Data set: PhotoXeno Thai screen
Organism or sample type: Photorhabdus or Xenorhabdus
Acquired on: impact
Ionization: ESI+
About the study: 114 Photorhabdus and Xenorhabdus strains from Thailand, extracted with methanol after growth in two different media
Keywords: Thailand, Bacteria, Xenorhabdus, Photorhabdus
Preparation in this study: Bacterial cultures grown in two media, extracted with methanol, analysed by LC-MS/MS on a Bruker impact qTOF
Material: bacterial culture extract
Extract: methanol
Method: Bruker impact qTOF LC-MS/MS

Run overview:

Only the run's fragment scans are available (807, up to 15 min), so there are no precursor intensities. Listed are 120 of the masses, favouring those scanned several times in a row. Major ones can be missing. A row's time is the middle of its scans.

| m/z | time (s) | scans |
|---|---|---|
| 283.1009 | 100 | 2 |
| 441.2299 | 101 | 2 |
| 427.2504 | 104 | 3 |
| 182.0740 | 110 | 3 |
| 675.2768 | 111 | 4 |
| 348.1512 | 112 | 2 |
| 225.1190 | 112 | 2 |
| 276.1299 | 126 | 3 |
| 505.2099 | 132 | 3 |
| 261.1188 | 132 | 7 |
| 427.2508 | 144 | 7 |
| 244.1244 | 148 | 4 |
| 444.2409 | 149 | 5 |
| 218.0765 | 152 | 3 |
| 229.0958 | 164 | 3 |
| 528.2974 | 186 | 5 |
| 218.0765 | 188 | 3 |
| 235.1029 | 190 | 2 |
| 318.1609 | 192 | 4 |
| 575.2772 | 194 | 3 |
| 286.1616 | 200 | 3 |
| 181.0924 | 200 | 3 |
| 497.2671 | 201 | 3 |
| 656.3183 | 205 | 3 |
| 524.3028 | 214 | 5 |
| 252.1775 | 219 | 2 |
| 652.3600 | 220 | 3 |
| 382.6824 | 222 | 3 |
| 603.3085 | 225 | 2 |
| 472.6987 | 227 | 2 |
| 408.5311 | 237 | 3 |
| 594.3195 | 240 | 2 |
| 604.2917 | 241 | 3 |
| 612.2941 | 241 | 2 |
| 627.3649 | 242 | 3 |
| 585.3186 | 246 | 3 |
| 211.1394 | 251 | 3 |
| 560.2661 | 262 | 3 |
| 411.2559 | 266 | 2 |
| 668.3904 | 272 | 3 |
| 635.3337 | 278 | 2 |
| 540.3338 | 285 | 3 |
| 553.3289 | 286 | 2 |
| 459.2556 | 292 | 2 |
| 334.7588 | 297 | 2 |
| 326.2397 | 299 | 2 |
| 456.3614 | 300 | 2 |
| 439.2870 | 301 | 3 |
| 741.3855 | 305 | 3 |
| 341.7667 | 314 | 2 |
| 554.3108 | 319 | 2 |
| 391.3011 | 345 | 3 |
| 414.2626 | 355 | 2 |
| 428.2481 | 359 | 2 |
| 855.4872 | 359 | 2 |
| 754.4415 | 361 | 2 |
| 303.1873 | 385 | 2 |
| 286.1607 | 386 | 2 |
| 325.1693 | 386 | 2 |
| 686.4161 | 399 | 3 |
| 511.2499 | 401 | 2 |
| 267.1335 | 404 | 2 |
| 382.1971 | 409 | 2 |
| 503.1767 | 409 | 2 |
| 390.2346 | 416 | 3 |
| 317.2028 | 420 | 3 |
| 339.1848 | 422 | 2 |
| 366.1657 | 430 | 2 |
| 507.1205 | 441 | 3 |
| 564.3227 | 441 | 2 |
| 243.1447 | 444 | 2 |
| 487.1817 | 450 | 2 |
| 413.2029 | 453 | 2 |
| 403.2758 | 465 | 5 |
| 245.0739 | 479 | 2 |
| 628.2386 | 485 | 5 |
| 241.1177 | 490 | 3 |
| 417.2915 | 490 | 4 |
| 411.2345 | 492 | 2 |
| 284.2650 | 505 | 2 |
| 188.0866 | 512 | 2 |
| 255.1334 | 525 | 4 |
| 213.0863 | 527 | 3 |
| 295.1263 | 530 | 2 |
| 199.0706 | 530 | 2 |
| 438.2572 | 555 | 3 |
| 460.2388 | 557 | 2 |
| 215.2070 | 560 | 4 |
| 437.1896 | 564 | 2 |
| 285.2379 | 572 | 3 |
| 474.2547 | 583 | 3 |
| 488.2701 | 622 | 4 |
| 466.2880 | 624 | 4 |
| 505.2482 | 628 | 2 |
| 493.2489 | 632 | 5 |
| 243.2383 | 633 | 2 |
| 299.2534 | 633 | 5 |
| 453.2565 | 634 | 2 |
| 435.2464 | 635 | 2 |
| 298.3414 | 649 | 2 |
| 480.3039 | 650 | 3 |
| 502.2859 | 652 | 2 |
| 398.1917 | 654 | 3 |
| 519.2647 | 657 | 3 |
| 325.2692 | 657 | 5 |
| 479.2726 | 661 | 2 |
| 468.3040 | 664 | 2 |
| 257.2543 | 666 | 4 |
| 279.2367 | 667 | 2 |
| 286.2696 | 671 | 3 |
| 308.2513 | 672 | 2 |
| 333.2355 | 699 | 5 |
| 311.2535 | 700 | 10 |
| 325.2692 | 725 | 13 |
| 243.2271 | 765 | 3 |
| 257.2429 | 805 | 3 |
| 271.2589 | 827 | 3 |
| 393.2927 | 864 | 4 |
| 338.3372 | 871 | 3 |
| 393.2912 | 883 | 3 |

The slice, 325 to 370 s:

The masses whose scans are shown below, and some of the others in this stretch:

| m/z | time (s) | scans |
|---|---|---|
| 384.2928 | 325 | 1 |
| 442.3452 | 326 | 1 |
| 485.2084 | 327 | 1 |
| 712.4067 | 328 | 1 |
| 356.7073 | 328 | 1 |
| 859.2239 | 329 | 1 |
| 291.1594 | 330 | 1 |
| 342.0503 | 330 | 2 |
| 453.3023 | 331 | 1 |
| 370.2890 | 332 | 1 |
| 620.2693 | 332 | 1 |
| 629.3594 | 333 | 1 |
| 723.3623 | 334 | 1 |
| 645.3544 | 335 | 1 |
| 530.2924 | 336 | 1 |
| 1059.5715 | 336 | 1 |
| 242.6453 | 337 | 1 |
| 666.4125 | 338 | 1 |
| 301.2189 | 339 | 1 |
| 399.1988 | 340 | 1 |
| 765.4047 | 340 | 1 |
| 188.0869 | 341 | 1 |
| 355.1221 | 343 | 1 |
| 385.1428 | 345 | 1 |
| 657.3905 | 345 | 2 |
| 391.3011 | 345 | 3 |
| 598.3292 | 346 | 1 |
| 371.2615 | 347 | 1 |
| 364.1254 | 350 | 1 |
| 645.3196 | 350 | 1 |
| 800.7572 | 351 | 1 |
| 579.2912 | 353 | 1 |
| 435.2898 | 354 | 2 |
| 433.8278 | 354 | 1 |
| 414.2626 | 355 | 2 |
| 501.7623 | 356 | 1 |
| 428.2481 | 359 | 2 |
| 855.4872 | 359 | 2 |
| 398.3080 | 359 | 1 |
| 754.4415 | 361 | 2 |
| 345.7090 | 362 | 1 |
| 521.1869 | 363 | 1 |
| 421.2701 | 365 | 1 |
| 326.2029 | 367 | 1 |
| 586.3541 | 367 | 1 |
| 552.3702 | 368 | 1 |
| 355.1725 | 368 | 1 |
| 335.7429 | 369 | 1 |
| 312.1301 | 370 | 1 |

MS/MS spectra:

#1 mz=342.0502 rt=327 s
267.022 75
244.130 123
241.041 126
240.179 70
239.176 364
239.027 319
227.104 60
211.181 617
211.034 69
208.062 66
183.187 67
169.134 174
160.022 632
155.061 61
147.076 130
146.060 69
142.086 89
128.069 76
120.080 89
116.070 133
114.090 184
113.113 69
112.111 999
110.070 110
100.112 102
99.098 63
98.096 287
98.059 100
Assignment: Best ion formula, uncertain: C16H12N3O4S+. A better scan would help confirm this. Much of the strong signal is not assigned to this ion.

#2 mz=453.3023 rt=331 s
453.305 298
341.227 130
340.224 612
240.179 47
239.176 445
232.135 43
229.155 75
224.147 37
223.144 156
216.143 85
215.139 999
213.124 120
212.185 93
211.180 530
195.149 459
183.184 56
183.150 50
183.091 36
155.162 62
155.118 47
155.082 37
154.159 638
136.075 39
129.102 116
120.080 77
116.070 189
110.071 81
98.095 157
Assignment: Likely formula C23H40N4O5 ([M+H]+, ion C23H41N4O5+). Confidence 0.75.
Fragment ions: 453.305: precursor | 223.144: C12H19N2O2+ | 215.139: C10H19N2O3+ | 211.180: C12H23N2O+ | 195.149: C11H19N2O+ | 183.184: C11H23N2+ | 183.150: C10H19N2O+ | 155.118: C8H15N2O+ | 154.159: C10H20N+ | 129.102: C6H13N2O+ | 116.070: C5H10NO2+ | 110.071: C5H8N3+ | 98.095: C6H12N+

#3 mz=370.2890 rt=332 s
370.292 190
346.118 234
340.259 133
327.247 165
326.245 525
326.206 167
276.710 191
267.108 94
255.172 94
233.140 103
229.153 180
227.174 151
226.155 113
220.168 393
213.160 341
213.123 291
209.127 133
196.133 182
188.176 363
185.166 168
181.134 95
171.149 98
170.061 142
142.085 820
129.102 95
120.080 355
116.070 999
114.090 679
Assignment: Best ion formula, uncertain: C21H40NO4+. Confidence 0.60.
Fragment ions: 370.292: precursor | 196.133: C11H18NO2+ (loss of C10H22O2) | 142.085: C7H12NO2+ | 116.070: C5H10NO2+ | 114.090: C6H12NO+

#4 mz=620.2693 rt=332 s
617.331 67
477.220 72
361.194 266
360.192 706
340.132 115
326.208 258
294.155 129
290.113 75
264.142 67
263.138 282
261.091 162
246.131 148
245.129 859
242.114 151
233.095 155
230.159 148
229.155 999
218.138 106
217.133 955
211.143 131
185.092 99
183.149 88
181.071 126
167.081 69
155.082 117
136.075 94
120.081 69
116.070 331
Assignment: Likely formula C29H41N5O8S ([M+H]+, ion C29H42N5O8S+). Confidence 0.85.
Ranked candidates for C29H41N5O8S [M+H]+: 0.21 CSCCC(NC(=O)C(N)CCC(=O)O)C(=O)N1CCCC1C(=O)NC(Cc1ccccc1)C(=O)N1CCCC1C(=O)O (in silico) | 0.79 not listed
Fragment ions: 211.143: C11H19N2O2+ | 185.092: C8H13N2O3+ | 183.149: C10H19N2O+ | 167.081: C8H11N2O2+ | 155.082: C7H11N2O2+ | 136.075: C8H10NO+ | 116.070: C5H10NO2+

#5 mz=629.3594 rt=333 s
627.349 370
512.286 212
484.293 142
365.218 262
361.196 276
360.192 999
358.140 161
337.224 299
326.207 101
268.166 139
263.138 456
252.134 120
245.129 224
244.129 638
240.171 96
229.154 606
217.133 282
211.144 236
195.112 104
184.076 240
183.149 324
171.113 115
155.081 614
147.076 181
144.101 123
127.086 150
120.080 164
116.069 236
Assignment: Likely formula C32H48N6O7 ([M+H]+, ion C32H49N6O7+). Confidence 0.77.
Fragment ions: 512.286: C27H38N5O5+ (loss of C5H11NO2) | 358.140: C18H20N3O5+ | 263.138: C14H19N2O3+ | 229.154: C11H21N2O3+ | 217.133: C13H17N2O+ | 211.144: C11H19N2O2+ | 195.112: C10H15N2O2+ | 184.076: C12H10NO+ | 183.149: C10H19N2O+ | 171.113: C8H15N2O2+ | 155.081: C7H11N2O2+ | 147.076: C5H11N2O3+ | 144.101: C7H14NO2+ | 127.086: C6H11N2O+ | 116.069: C5H10NO2+

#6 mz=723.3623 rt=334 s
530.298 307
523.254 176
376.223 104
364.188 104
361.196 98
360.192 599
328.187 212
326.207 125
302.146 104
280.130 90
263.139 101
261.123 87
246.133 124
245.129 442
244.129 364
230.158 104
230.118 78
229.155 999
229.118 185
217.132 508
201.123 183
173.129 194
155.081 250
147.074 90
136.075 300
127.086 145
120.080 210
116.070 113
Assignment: Likely formula C37H50N6O9 ([M+H]+, ion C37H51N6O9+). Confidence 0.80.
Fragment ions: 244.129: C10H18N3O4+ | 230.118: C14H16NO2+ | 217.132: C13H17N2O+ | 201.123: C9H17N2O3+ | 155.081: C7H11N2O2+ | 147.074: C5H11N2O3+ | 136.075: C8H10NO+ | 127.086: C6H11N2O+ | 116.070: C5H10NO2+

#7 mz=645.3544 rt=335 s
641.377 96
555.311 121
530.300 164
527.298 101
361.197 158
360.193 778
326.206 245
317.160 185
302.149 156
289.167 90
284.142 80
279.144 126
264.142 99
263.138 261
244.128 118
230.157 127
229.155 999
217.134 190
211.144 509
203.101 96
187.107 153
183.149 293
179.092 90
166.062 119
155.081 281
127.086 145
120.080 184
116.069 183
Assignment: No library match. Formula: undetermined. Fragments with one fitting formula: 116.069 C5H10NO2+.

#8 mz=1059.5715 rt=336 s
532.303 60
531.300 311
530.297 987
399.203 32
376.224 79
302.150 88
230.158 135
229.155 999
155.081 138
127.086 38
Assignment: Ion formula C54H79N10O12+; adduct and structure open. Much of the strong signal is not assigned to this ion.

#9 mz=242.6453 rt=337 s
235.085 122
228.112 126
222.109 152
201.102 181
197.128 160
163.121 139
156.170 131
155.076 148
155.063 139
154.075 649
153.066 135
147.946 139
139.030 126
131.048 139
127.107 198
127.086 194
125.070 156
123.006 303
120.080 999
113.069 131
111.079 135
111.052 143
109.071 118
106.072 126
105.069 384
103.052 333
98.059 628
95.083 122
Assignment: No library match. Formula: undetermined.

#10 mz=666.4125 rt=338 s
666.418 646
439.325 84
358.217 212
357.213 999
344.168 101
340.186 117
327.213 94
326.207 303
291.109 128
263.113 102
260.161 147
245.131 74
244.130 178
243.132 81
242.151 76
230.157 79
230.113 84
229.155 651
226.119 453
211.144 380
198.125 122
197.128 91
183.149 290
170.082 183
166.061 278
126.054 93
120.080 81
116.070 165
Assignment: Likely formula C32H55N7O8 ([M+H]+, ion C32H56N7O8+). Confidence 0.93.
Fragment ions: 666.418: precursor | 211.144: C11H19N2O2+ | 197.128: C10H17N2O2+ | 183.149: C10H19N2O+ | 170.082: C8H12NO3+ | 166.061: C7H8N3O2+ | 126.054: C6H8NO2+ | 116.070: C5H10NO2+

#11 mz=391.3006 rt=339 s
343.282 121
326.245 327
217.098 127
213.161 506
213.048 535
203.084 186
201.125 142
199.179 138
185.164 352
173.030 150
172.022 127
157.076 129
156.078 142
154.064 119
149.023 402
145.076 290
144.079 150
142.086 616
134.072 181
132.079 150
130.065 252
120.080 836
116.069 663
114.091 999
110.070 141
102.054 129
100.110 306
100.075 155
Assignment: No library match. Formula: undetermined. Fragments with one fitting formula: 116.069 C5H10NO2+, 102.054 C4H8NO2+, 100.110 C6H14N+.

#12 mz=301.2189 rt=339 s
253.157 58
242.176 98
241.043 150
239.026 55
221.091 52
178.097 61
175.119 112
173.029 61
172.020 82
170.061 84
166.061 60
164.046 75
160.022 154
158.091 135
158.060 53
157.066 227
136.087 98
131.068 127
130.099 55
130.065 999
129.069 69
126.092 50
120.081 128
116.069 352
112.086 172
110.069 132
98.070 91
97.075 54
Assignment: Likely formula C14H28N4O3 ([M+H]+, ion C14H29N4O3+). Confidence 0.70.
Fragment ions: 242.176: C13H24NO3+ (loss of CH5N3) | 175.119: C6H15N4O2+ (loss of C8H14O) | 158.091: C6H12N3O2+ (loss of C8H17NO) | 158.060: C10H8NO+ | 130.065: C9H8N+ | 129.069: C10H9+ | 126.092: C7H12NO+ (loss of C7H17N3O2) | 116.069: C5H10NO2+ (loss of C9H19N3O) | 112.086: C5H10N3+ (loss of C9H19NO3) | 110.069: C5H8N3+ (loss of C9H21NO3) | 98.070: C4H8N3+ | 97.075: C5H9N2+

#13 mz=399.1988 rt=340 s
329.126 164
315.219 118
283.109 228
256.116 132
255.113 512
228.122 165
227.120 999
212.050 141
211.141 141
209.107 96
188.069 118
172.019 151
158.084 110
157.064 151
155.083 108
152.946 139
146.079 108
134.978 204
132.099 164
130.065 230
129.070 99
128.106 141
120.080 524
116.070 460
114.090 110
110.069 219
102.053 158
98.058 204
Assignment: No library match. Formula: undetermined. Fragments with one fitting formula: 146.079 C6H12NO3+, 116.070 C5H10NO2+, 102.053 C4H8NO2+.

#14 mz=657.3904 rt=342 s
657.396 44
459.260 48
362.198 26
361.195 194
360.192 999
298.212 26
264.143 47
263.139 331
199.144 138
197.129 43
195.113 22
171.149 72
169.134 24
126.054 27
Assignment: [M+H]+ of C34H52N6O7; probably CC(C)C(N)C(=O)NC(C(=O)NC(C(=O)N1CCCC1C(=O)N1CCCC1C(=O)NC(Cc1ccccc1)C(=O)O)C(C)C)C(C)C or a near isomer. Confidence 0.72. Class: Polypeptides.
Fragment ions: 657.396: precursor | 459.260: C24H35N4O5+ (loss of C10H18N2O2) | 199.144: C10H19N2O2+ | 197.129: C10H17N2O2+ | 171.149: C9H19N2O+

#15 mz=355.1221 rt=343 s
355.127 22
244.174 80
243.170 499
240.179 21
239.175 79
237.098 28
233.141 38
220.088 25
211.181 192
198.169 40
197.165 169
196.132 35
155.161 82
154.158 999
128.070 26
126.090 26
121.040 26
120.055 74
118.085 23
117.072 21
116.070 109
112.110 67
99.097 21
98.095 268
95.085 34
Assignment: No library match. Formula candidates: C16H24N2O3PS+, score 0.10. Fragments with one fitting formula: 154.158 C10H20N+, 116.070 C5H10NO2+, 112.110 C7H14N+, 98.095 C6H12N+.

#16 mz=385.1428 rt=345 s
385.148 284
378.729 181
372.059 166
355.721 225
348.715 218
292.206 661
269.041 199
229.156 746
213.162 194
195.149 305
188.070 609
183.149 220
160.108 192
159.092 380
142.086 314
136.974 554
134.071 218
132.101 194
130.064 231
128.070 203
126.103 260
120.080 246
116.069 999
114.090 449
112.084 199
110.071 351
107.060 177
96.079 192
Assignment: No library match. Formula: undetermined. Fragments with one fitting formula: 116.069 C5H10NO2+.

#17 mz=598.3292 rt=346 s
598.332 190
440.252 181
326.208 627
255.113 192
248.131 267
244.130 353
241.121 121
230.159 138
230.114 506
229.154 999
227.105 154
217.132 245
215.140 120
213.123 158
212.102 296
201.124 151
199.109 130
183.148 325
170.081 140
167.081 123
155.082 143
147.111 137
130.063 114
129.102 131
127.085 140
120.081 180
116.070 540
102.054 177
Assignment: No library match. Formula: undetermined. Fragments with one fitting formula: 116.070 C5H10NO2+, 102.054 C4H8NO2+.

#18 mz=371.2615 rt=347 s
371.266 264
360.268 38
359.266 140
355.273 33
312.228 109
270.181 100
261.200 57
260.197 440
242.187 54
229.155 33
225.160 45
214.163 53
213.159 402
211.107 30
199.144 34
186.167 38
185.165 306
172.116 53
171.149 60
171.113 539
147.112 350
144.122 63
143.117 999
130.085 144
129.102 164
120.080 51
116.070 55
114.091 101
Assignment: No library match. Formula candidates: C18H35N4O4+, score 0.19. Fragments with one fitting formula: 116.070 C5H10NO2+.

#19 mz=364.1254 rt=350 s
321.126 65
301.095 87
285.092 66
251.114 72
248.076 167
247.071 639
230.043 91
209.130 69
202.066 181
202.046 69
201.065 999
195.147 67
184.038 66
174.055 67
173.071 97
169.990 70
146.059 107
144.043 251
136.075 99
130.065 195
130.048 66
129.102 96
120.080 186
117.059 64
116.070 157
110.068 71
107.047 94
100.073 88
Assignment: Best ion formula, uncertain: C20H18N3O4+. Confidence 0.58.
Ranked candidates for C20H17N3O4 [M+H]+: 0.31 CC(=O)c1ccc(NC(=O)C23CCC(=O)N2c2ccccc2C(=O)N3)cc1 | 0.16 CC(=O)c1cccc(NC(=O)C23CCC(=O)N2c2ccccc2C(=O)N3)c1 | 0.53 not listed
Fragment ions: 301.095: C19H13N2O2+ (loss of CH5NO2) | 251.114: C16H15N2O+ (loss of C4H3NO3) | 230.043: C12H8NO4+ (loss of C8H10N2) | 202.046: C11H8NO3+ (loss of C9H10N2O) | 201.065: C11H9N2O2+ (loss of C9H9NO2) | 184.038: C11H6NO2+ (loss of C9H12N2O2) | 174.055: C10H8NO2+ (loss of C10H10N2O2) | 173.071: C10H9N2O+ (loss of C10H9NO3) | 146.059: C9H8NO+ | 144.043: C9H6NO+ | 136.075: C8H10NO+ | 130.065: C9H8N+ | 130.048: C5H8NO3+ | 116.070: C5H10NO2+ | 100.073: C5H10NO+

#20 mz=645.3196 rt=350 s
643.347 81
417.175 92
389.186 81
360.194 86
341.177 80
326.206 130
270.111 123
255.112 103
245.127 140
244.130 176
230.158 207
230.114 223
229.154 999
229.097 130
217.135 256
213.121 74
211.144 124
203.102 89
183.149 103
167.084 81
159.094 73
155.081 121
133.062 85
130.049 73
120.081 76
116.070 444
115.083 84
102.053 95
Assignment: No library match. Formula: undetermined. Fragments with one fitting formula: 116.070 C5H10NO2+, 102.053 C4H8NO2+.

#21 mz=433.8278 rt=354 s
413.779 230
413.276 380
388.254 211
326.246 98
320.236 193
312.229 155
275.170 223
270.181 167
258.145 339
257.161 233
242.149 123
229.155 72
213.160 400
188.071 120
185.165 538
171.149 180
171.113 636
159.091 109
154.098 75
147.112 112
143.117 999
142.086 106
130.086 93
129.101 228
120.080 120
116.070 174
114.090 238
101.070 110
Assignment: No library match. Formula: undetermined. Fragments with one fitting formula: 116.070 C5H10NO2+, 101.070 C4H9N2O+.

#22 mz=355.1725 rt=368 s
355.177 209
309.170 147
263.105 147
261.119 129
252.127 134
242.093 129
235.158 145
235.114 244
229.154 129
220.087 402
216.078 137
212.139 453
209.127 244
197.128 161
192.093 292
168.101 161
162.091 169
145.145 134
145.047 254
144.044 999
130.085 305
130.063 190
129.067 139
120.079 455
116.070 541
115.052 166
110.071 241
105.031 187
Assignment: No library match. Formula candidates: C19H23N4O3+, score 0.10. Neutral losses: CH2O2 to 309.170. Fragments with one fitting formula: 145.145 C6H17N4+, 116.070 C5H10NO2+.

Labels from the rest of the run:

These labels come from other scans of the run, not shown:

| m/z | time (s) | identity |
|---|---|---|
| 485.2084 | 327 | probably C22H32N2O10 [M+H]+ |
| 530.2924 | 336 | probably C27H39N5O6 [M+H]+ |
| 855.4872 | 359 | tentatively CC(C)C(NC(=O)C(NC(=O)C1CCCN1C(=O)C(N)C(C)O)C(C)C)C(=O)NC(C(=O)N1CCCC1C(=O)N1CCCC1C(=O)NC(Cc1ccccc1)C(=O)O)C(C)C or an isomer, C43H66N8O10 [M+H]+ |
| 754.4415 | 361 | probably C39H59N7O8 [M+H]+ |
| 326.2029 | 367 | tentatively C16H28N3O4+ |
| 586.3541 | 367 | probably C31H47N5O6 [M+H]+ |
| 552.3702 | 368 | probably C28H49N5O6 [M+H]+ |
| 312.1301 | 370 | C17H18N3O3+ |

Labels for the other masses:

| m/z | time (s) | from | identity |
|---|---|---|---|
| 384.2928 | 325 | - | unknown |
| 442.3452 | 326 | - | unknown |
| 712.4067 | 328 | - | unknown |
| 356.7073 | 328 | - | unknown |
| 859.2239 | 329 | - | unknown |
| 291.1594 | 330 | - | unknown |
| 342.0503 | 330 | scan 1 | tentatively C16H12N3O4S+ (the spectrum may be mixed) |
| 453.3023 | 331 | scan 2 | probably C23H40N4O5 [M+H]+ |
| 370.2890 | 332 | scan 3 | tentatively C21H40NO4+ |
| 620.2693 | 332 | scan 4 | probably C29H41N5O8S [M+H]+ |
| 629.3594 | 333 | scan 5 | probably C32H48N6O7 [M+H]+ |
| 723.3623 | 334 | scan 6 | probably C37H50N6O9 [M+H]+ |
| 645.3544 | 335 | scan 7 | unknown |
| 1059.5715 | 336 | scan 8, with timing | probably [2M+H]+ of the molecule that gives 530.2924 (C27H39N5O6) |
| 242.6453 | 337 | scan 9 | unknown |
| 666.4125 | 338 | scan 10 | probably C32H55N7O8 [M+H]+ |
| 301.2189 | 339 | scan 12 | probably C14H28N4O3 [M+H]+ |
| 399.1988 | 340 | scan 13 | unknown |
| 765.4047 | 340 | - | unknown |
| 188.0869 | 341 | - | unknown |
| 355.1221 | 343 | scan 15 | unknown |
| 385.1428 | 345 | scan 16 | unknown |
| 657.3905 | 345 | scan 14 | likely CC(C)C(N)C(=O)NC(C(=O)NC(C(=O)N1CCCC1C(=O)N1CCCC1C(=O)NC(Cc1ccccc1)C(=O)O)C(C)C)C(C)C or an isomer, C34H52N6O7 [M+H]+ |
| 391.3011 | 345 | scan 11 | unknown |
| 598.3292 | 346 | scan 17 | unknown |
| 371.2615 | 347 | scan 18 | unknown |
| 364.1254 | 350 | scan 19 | tentatively C20H18N3O4+ |
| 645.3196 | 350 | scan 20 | unknown |
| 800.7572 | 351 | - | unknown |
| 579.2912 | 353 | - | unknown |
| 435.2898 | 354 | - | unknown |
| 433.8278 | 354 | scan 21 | unknown |
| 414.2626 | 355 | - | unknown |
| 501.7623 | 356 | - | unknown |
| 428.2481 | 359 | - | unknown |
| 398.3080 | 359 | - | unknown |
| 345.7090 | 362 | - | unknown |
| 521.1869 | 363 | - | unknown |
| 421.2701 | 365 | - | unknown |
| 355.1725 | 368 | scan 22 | unknown |
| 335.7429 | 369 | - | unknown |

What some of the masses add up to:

- At 336 s, 2 masses probably come from one molecule, C27H39N5O6: 530.2924 [M+H]+ and 1059.5715 [2M+H]+.